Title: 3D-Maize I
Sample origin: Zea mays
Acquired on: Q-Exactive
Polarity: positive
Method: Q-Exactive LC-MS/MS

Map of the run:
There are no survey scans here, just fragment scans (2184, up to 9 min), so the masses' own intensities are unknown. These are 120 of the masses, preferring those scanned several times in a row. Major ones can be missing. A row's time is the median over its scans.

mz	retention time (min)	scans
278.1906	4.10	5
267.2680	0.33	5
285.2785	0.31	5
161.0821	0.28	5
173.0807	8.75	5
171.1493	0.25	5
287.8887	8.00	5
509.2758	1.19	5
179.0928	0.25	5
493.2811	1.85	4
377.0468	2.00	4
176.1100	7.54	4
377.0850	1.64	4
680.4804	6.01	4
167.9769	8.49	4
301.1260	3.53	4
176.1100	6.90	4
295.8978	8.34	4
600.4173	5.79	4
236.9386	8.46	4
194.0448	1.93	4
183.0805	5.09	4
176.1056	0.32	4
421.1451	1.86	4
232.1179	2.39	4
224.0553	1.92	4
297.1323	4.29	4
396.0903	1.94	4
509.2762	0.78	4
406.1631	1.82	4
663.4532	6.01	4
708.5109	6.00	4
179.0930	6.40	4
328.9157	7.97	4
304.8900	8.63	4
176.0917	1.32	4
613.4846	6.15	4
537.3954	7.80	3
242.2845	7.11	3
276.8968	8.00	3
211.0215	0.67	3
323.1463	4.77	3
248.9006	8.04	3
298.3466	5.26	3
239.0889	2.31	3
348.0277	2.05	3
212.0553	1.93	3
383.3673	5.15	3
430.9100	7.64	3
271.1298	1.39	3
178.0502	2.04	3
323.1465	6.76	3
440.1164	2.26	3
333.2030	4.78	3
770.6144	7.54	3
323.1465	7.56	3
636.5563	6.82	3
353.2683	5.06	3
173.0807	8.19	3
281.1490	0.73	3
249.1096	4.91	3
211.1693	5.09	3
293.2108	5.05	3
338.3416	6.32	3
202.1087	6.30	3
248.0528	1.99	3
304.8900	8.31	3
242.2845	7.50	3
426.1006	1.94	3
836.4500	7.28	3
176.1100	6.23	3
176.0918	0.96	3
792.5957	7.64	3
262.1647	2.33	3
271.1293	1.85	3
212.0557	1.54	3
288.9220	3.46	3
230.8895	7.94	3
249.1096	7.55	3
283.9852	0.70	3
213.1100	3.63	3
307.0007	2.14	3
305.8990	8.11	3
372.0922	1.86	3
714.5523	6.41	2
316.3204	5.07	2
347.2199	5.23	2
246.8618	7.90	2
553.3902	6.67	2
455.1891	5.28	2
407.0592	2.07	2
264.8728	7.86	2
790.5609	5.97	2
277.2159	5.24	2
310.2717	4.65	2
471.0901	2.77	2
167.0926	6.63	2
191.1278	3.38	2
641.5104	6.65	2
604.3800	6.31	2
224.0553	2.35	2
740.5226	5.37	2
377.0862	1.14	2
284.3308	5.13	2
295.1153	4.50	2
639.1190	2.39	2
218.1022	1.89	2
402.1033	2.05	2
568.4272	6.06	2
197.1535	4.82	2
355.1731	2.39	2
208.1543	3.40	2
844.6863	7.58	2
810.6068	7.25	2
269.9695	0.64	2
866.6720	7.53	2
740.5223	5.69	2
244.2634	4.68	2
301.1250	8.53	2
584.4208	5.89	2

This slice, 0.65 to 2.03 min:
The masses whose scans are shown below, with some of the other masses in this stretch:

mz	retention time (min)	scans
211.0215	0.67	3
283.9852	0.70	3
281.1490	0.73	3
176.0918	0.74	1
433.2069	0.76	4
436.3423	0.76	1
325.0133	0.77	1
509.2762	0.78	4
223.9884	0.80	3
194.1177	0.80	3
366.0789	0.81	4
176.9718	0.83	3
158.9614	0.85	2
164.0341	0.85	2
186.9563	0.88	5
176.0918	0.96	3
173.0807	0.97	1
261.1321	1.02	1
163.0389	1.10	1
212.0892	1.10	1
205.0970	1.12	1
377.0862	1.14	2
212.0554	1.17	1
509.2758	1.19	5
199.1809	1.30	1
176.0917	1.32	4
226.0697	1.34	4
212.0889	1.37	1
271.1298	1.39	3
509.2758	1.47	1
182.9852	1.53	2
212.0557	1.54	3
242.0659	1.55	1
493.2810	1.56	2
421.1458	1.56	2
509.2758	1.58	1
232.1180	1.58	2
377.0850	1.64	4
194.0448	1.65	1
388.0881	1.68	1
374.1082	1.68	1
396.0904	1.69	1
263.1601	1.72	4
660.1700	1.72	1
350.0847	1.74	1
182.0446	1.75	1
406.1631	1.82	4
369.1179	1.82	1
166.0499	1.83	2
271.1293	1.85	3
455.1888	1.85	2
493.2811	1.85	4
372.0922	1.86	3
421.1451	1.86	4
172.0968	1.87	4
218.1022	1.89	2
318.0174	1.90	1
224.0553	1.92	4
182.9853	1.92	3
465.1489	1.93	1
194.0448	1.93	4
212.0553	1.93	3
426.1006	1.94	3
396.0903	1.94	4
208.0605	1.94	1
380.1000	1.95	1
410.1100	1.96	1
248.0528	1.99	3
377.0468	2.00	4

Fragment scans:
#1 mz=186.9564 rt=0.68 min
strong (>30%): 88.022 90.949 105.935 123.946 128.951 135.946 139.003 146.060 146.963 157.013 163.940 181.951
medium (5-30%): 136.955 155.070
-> Reads as inorganic or metal-containing ion. Estimated probability 0.80.

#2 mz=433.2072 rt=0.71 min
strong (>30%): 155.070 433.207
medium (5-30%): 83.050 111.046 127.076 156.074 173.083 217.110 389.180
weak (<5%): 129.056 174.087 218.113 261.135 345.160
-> [2M+H]+ of C10H16O5; best candidate, uncertain: Lactone G (AA-DEG), O=C1CCCCC(=O)OCCOCCO1. Another ion of the same compound would help confirm this. Estimated probability 0.70.

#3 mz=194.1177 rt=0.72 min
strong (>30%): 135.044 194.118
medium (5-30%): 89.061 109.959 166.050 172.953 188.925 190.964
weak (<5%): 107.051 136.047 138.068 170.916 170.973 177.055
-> Precursor loses C3H9N to 135.044. Ion formula C11H16NO2+; adduct and structure open. A better scan would help confirm this.

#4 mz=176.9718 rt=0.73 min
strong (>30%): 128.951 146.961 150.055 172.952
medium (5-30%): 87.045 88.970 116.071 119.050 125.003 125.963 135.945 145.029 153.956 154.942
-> Reads as iron adduct ion (FeC3H7NO4+). Estimated probability 0.94.

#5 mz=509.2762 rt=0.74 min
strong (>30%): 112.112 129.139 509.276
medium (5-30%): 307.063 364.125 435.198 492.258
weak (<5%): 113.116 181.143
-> Likely formula C28H36N4O5 ([M+H]+, ion C28H37N4O5+). A better scan would help confirm this. Estimated probability 0.90.

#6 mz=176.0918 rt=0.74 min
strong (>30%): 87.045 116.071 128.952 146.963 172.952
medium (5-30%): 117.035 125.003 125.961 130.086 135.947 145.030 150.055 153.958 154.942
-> Precursor loses CH2O2 to 130.086, C2H4O2 to 116.071. Likely formula C7H13NO4 ([M+H]+, ion C7H14NO4+). Much of the strong signal is not assigned to this ion.

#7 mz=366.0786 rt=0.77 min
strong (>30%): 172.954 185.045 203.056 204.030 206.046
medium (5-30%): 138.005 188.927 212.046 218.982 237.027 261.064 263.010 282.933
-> Ranked ion formulas (unconfirmed): C12H20N3O6S2+, score 0.13. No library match.

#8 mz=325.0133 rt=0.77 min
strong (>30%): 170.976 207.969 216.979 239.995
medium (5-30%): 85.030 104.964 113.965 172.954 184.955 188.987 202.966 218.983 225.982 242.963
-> Reads as inorganic or metal-containing ion. Estimated probability 0.80.

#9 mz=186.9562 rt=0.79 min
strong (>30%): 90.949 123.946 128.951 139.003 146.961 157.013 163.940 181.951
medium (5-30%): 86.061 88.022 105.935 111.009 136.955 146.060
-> Reads as inorganic or metal-containing ion. Estimated probability 0.65.

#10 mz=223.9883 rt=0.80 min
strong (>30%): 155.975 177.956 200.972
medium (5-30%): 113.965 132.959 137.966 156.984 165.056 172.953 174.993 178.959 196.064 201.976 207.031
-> Reads as inorganic or metal-containing ion. Estimated probability 0.80.

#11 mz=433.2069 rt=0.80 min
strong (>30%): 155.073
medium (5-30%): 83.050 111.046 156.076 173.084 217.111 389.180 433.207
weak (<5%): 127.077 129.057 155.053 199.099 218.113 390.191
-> Best ion formula, uncertain: C20H33O10+. Another ion of the same compound would help confirm this. Much of the strong signal is not assigned to this ion.

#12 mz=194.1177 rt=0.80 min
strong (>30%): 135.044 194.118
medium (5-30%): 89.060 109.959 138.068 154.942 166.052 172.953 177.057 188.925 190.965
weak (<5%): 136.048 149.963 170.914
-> Precursor loses C3H9N to 135.044. Ion formula C11H16NO2+; adduct and structure open. A better scan would help confirm this.

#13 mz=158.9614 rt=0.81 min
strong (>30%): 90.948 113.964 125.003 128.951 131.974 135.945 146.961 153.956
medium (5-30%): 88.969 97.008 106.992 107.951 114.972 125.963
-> Reads as salt cluster ion. Estimated probability 0.80.

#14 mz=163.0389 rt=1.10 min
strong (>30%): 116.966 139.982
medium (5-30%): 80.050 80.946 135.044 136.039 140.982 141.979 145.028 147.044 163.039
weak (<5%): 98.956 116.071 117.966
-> Precursor loses CO to 135.044. Best ion formula, uncertain: C9H7O3+. Much of the strong signal is not assigned to this ion.

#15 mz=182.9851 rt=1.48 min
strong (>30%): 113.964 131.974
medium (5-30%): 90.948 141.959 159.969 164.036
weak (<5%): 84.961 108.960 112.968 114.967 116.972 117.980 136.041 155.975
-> Reads as inorganic or metal-containing ion. Estimated probability 0.80.

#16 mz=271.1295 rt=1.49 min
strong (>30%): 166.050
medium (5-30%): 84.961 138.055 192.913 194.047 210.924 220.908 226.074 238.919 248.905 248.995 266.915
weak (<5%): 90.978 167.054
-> Precursor loses C2H7N to 226.074. Best ion formula, uncertain: C12H19N2O5+. Estimated probability 0.74.

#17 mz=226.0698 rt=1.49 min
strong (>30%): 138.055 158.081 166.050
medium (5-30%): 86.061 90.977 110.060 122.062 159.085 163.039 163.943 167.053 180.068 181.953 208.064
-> Precursor loses C2H4O2 to 166.050. Best ion formula, uncertain: C10H12NO5+. A better scan would help confirm this. Estimated probability 0.71.
Possible structures for C10H11NO5 [M+H]+ (probability):
  HM2BOA, COc1ccc2c(c1OC)OC(O)C(=O)N2 (0.16)
  COc1c(CO)ccc2c1OC(O)C(=O)N2 (0.03)
  something else (0.81)

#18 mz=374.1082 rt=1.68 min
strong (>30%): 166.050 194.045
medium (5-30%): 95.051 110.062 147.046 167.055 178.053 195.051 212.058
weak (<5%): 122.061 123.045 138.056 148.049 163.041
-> Precursor loses C6H12O6 to 194.045. Likely DIMBOA + O-Hex, COc1ccc2c(c1)OC(OC1OC(CO)C(O)C(O)C1O)C(=O)N2O or a close isomer (C15H19NO10, [M+H]+). A better scan would help confirm this. Estimated probability 0.88.

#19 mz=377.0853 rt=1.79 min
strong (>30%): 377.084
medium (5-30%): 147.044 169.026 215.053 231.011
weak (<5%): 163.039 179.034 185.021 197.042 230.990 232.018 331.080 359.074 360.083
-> [M+Na]+ of C16H18O9; best candidate, uncertain: Chlorogenic Acid, O=C(C=Cc1ccc(O)c(O)c1)OC1CC(O)(C(=O)O)CC(O)C1O. Estimated probability 0.54. Class: Organooxygen compounds.
Possible structures for C16H18O9 [M+Na]+ (probability):
  Chlorogenic Acid, O=C(C=Cc1ccc(O)c(O)c1)OC1CC(O)(C(=O)O)CC(O)C1O (0.54)
  Cryptochlorogenic acid, O=C(C=Cc1ccc(O)c(O)c1)OC1C(O)CC(O)(C(=O)O)CC1O (0.13)
  1-Caffeoylquinic acid, O=C(C=Cc1ccc(O)c(O)c1)OC1(C(=O)O)CC(O)C(O)C(O)C1 (0.06)
  O=C(C=Cc1ccc(O)c(O)c1)OC1CC(O)C(C(=O)O)C(O)C1O (0.05)
  O=C(C=Cc1cccc(O)c1O)OC1C(O)CC(O)(C(=O)O)CC1O (0.04)
  something else (0.18)

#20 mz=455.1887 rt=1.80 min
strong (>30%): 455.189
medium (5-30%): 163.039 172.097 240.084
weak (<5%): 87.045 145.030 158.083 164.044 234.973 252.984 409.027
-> [M+Na]+ of C20H32O10; best candidate, uncertain: 1,4,7,14,17,20-hexaoxacyclohexacosane-8,13,21,26-tetrone, O=C1CCCCC(=O)OCCOCCOC(=O)CCCCC(=O)OCCOCCO1. Estimated probability 0.69. Class: Carboxylic acids and derivatives. Another ion of the same compound would help confirm this.

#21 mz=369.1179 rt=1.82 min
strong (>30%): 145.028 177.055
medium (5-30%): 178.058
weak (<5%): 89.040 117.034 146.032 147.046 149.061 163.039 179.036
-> [M+H]+ of C17H20O9; best candidate, uncertain: 3-O-Feruloylquinic acid, COc1cc(C=CC(=O)OC2CC(O)(C(=O)O)CC(O)C2O)ccc1O. Estimated probability 0.68. Class: Organooxygen compounds.
Possible structures for C17H20O9 [M+H]+ (probability):
  3-O-Feruloylquinic acid, COc1cc(C=CC(=O)OC2CC(O)(C(=O)O)CC(O)C2O)ccc1O (0.68)
  COc1ccc(C=CC(=O)OC2CC(O)(C(=O)O)CC(O)C2O)cc1O (0.08)
  4-Feruloylquinic acid, COc1cc(C=CC(=O)OC2C(O)CC(O)(C(=O)O)CC2O)ccc1O (0.04)
  something else (0.20)

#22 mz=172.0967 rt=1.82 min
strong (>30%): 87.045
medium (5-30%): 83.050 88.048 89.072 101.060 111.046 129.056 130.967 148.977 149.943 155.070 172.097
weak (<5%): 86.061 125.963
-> Precursor loses NH3 to 155.070. Best ion formula, uncertain: C8H14NO3+. Estimated probability 0.80.

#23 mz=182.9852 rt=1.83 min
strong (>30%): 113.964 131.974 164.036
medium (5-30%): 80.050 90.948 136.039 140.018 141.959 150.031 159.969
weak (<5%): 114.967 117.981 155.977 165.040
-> Reads as inorganic or metal-containing ion. Estimated probability 0.80.

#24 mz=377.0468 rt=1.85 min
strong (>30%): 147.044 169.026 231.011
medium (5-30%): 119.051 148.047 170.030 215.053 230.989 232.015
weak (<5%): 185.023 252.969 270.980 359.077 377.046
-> [M+Na]+ of C15H14O10; best candidate, uncertain: O=C(O)CC(O)(C(=O)O)C(OC(=O)C=Cc1ccc(O)cc1)C(=O)O. Estimated probability 0.61.
Possible structures for C15H14O10 [M+Na]+ (probability):
  O=C(O)CC(O)(C(=O)O)C(OC(=O)C=Cc1ccc(O)cc1)C(=O)O (0.61)
  something else (0.39)

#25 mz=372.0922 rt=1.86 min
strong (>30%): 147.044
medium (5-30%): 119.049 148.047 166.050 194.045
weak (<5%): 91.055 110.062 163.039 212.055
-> Best ion formula, uncertain: C15H18NO10+. Estimated probability 0.52.

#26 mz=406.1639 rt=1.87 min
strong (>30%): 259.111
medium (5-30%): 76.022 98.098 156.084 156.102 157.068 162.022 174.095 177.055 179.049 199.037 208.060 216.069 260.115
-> Likely formula C16H27N3O7S ([M+H]+, ion C16H28N3O7S+). Estimated probability 0.90. Class: Carboxylic acids and derivatives.
Possible structures for C16H27N3O7S [M+H]+ (probability):
  CCCC(CC=O)SCC(NC(=O)CCC(N)C(=O)O)C(=O)NCC(=O)O (0.37)
  something else (0.63)

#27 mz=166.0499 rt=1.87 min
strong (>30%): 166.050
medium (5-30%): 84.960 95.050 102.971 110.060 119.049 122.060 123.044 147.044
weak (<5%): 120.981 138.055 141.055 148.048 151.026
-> Precursor loses CO to 138.055, HNCO to 123.044, CO2 to 122.060. Ion formula C8H8NO3+; adduct and structure open. May be an in-source fragment.

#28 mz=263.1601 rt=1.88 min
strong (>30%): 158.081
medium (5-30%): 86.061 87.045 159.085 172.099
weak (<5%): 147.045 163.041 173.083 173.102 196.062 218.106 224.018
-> Best ion formula, uncertain: C11H23N2O5+. Estimated probability 0.80.
Possible structures (probability):
  NCCOCCOCCNC(=O)CCCC(=O)O as [M+H]+ (0.06)
  2-(butanoylamino)-5-ethoxy-5-oxopentanoic acid, CCCC(=O)NC(CCC(=O)OCC)C(=O)O as [M+NH4]+ (0.06)
  something else (0.88)

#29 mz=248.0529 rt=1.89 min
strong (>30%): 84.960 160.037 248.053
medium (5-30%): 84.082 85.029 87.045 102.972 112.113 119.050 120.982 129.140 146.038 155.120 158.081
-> Ion formula C10H11NNaO5+; adduct and structure open. Another ion of the same compound would help confirm this. Much of the strong signal is not assigned to this ion.

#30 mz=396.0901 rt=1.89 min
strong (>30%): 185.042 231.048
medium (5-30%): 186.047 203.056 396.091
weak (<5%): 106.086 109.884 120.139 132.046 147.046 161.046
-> Likely DIMBOA + O-Hex, COc1ccc2c(c1)OC(OC1OC(CO)C(O)C(O)C1O)C(=O)N2O or a close isomer (C15H19NO10, [M+Na]+). Estimated probability 0.84.

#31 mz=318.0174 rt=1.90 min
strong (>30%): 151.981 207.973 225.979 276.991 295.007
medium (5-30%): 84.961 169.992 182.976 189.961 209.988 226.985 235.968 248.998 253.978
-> Reads as iron adduct ion (FeC12H12N3O4+). Estimated probability 0.87.

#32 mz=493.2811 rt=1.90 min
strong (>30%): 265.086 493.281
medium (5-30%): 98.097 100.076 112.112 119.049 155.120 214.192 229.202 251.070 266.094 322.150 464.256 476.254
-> Tentatively O=C1C2c3cc(ccc3OC2c2ccc(O)cc2)C2CC(O)=NCCCN1CCCCNCCCN2 or a related isomer (C28H36N4O4, [M+H]+). Estimated probability 0.51. Class: 2-arylbenzofuran flavonoids.
Possible structures for C28H36N4O4 [M+H]+ (probability):
  O=C1C2c3cc(ccc3OC2c2ccc(O)cc2)C2CC(O)=NCCCN1CCCCNCCCN2 (0.35)
  O=C1CC2NCCCNCCCCN(CCCN1)C(=O)C=Cc1ccc(O)c(c1)Oc1ccc2cc1 (0.12)
  O=C1CC2NCCCNCCCCN(CCCN1)C(=O)C1c3c(cccc32)OC1c1ccc(O)cc1 (0.11)
  O=C1CC2NCCCCNCCCN(CCCN1)C(=O)C1c3cc2ccc3OC1c1ccc(O)cc1 (0.06)
  something else (0.36)

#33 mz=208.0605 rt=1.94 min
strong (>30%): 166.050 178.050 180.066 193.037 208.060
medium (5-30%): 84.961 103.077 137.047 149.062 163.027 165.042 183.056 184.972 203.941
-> Precursor loses CO to 180.066, CH2O to 178.050, C2H2O to 166.050. Likely formula C10H9NO4 ([M+H]+, ion C10H10NO4+). Estimated probability 0.85.
Possible structures for C10H9NO4 [M+H]+ (probability):
  4,5-dimethoxy-1H-indole-2,3-dione, COc1ccc2c(c1OC)C(=O)C(=O)N2 (0.11)
  4,7-dimethoxy-1H-indole-2,3-dione, COc1ccc(OC)c2c1NC(=O)C2=O (0.09)
  4,6-dimethoxy-1H-indole-2,3-dione, COc1cc2c(c(OC)c1)C(=O)C(=O)N2 (0.05)
  something else (0.75)

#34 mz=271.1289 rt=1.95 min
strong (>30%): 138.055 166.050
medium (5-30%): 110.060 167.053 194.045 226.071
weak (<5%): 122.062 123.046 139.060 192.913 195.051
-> Precursor loses C2H7N to 226.071. Best ion formula, uncertain: C12H19N2O5+. Estimated probability 0.52.
Possible structures for C12H15NO5 [M+NH4]+ (probability):
  CCOC1Oc2cc(OC)ccc2N(OC)C1=O (in silico) (0.11)
  something else (0.89)

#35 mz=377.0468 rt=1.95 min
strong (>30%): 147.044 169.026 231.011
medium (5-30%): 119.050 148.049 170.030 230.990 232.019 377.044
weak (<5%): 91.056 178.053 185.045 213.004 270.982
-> [M+Na]+ of C15H14O10; best candidate, uncertain: O=C(O)CC(O)(C(=O)O)C(OC(=O)C=Cc1ccc(O)cc1)C(=O)O. Estimated probability 0.61.
Possible structures for C15H14O10 [M+Na]+ (probability):
  O=C(O)CC(O)(C(=O)O)C(OC(=O)C=Cc1ccc(O)cc1)C(=O)O (0.61)
  something else (0.39)

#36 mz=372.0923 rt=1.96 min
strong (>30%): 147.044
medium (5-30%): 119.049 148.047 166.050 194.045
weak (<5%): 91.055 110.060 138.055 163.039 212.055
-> Best ion formula, uncertain: C15H18NO10+. Estimated probability 0.52.

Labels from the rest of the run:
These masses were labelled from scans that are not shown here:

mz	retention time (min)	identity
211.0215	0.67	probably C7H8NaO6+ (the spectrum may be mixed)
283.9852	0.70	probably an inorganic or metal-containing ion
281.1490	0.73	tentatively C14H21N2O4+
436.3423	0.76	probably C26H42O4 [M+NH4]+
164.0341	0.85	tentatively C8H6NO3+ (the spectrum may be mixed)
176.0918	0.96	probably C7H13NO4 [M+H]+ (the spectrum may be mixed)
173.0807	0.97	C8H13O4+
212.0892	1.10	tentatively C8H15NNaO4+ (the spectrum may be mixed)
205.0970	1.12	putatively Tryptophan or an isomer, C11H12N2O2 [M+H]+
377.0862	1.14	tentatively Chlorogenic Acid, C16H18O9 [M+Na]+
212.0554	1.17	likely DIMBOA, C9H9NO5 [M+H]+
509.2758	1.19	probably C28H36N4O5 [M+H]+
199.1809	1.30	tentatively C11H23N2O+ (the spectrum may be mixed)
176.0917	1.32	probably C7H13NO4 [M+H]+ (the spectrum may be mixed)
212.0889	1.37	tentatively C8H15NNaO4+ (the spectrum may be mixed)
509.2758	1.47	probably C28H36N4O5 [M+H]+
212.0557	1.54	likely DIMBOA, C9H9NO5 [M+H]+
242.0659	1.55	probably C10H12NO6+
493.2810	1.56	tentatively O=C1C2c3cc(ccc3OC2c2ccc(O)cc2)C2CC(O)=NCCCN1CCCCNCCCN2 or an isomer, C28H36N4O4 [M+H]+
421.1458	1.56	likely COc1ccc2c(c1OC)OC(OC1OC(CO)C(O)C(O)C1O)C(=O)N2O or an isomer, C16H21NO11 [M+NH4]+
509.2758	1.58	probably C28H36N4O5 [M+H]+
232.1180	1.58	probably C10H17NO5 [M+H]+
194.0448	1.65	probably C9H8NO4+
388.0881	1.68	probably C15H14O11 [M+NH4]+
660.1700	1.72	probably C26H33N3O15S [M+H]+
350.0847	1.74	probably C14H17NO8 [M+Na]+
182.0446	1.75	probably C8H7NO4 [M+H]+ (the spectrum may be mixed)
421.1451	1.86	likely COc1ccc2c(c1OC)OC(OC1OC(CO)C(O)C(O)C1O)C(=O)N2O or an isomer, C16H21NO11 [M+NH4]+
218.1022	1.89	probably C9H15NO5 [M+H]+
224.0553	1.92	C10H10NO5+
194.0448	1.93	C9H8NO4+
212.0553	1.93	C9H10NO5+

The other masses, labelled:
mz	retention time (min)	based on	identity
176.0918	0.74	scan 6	probably C7H13NO4 [M+H]+ (the spectrum may be mixed)
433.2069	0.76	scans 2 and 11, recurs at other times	tentatively Lactone G (AA-DEG), C10H16O5 [2M+H]+, usually a lab contaminant (perhaps background, or a peak's tail)
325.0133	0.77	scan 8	probably an inorganic or metal-containing ion
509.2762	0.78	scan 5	probably C28H36N4O5 [M+H]+
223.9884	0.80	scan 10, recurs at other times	probably an inorganic or metal-containing ion (perhaps background, or a peak's tail)
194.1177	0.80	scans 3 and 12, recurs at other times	probably C11H16NO2+ (perhaps background, or a peak's tail)
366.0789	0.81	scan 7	no label
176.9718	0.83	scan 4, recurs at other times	probably an iron adduct ion (perhaps background, or a peak's tail)
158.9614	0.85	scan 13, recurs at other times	probably a salt cluster ion (perhaps background, or a peak's tail)
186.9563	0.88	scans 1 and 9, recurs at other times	probably an inorganic or metal-containing ion (perhaps background, or a peak's tail)
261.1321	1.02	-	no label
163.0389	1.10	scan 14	tentatively C9H7O3+ (the spectrum may be mixed)
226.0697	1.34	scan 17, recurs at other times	tentatively C10H12NO5+ (perhaps background, or a peak's tail)
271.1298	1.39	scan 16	tentatively C12H19N2O5+
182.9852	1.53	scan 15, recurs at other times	probably an inorganic or metal-containing ion (perhaps background, or a peak's tail)
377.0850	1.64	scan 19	tentatively Chlorogenic Acid, C16H18O9 [M+Na]+
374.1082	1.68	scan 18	likely DIMBOA + O-Hex or an isomer, C15H19NO10 [M+H]+
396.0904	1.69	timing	probably [M+Na]+ of the molecule that gives 374.1082 (likely DIMBOA + O-Hex or an isomer)
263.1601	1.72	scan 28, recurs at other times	tentatively C11H23N2O5+ (perhaps background, or a peak's tail)
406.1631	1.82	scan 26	probably C16H27N3O7S [M+H]+
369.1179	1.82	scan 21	tentatively 3-O-Feruloylquinic acid, C17H20O9 [M+H]+
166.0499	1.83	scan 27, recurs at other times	probably C8H8NO3+ (perhaps background, or a peak's tail)
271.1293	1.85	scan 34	tentatively C12H19N2O5+
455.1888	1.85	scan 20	tentatively 1,4,7,14,17,20-hexaoxacyclohexacosane-8,13,21,26-tetrone, C20H32O10 [M+Na]+, usually a lab contaminant
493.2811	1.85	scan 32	tentatively O=C1C2c3cc(ccc3OC2c2ccc(O)cc2)C2CC(O)=NCCCN1CCCCNCCCN2 or an isomer, C28H36N4O4 [M+H]+
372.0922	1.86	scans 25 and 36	tentatively C15H18NO10+
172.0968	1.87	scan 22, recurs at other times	tentatively C8H14NO3+ (perhaps background, or a peak's tail)
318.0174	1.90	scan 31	probably an iron adduct ion
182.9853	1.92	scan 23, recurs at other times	probably an inorganic or metal-containing ion (perhaps background, or a peak's tail)
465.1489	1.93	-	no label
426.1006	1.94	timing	probably [M+Na]+ of the molecule that gives 421.1451 (C16H21NO11)
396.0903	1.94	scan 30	likely DIMBOA + O-Hex or an isomer, C15H19NO10 [M+Na]+
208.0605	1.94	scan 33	probably C10H9NO4 [M+H]+
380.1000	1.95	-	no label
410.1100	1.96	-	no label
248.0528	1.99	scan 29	probably C10H11NNaO5+ (the spectrum may be mixed)
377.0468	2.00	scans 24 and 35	tentatively O=C(O)CC(O)(C(=O)O)C(OC(=O)C=Cc1ccc(O)cc1)C(=O)O, C15H14O10 [M+Na]+

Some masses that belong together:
- At 1.68 min, 2 masses probably come from one molecule, likely DIMBOA + O-Hex or an isomer (C15H19NO10): 374.1082 [M+H]+ and 396.0904 [M+Na]+.
- At 1.86 min, 2 masses probably come from one molecule, likely COc1ccc2c(c1OC)OC(OC1OC(CO)C(O)C(O)C1O)C(=O)N2O or an isomer (C16H21NO11): 421.1451 [M+NH4]+ and 426.1006 [M+Na]+.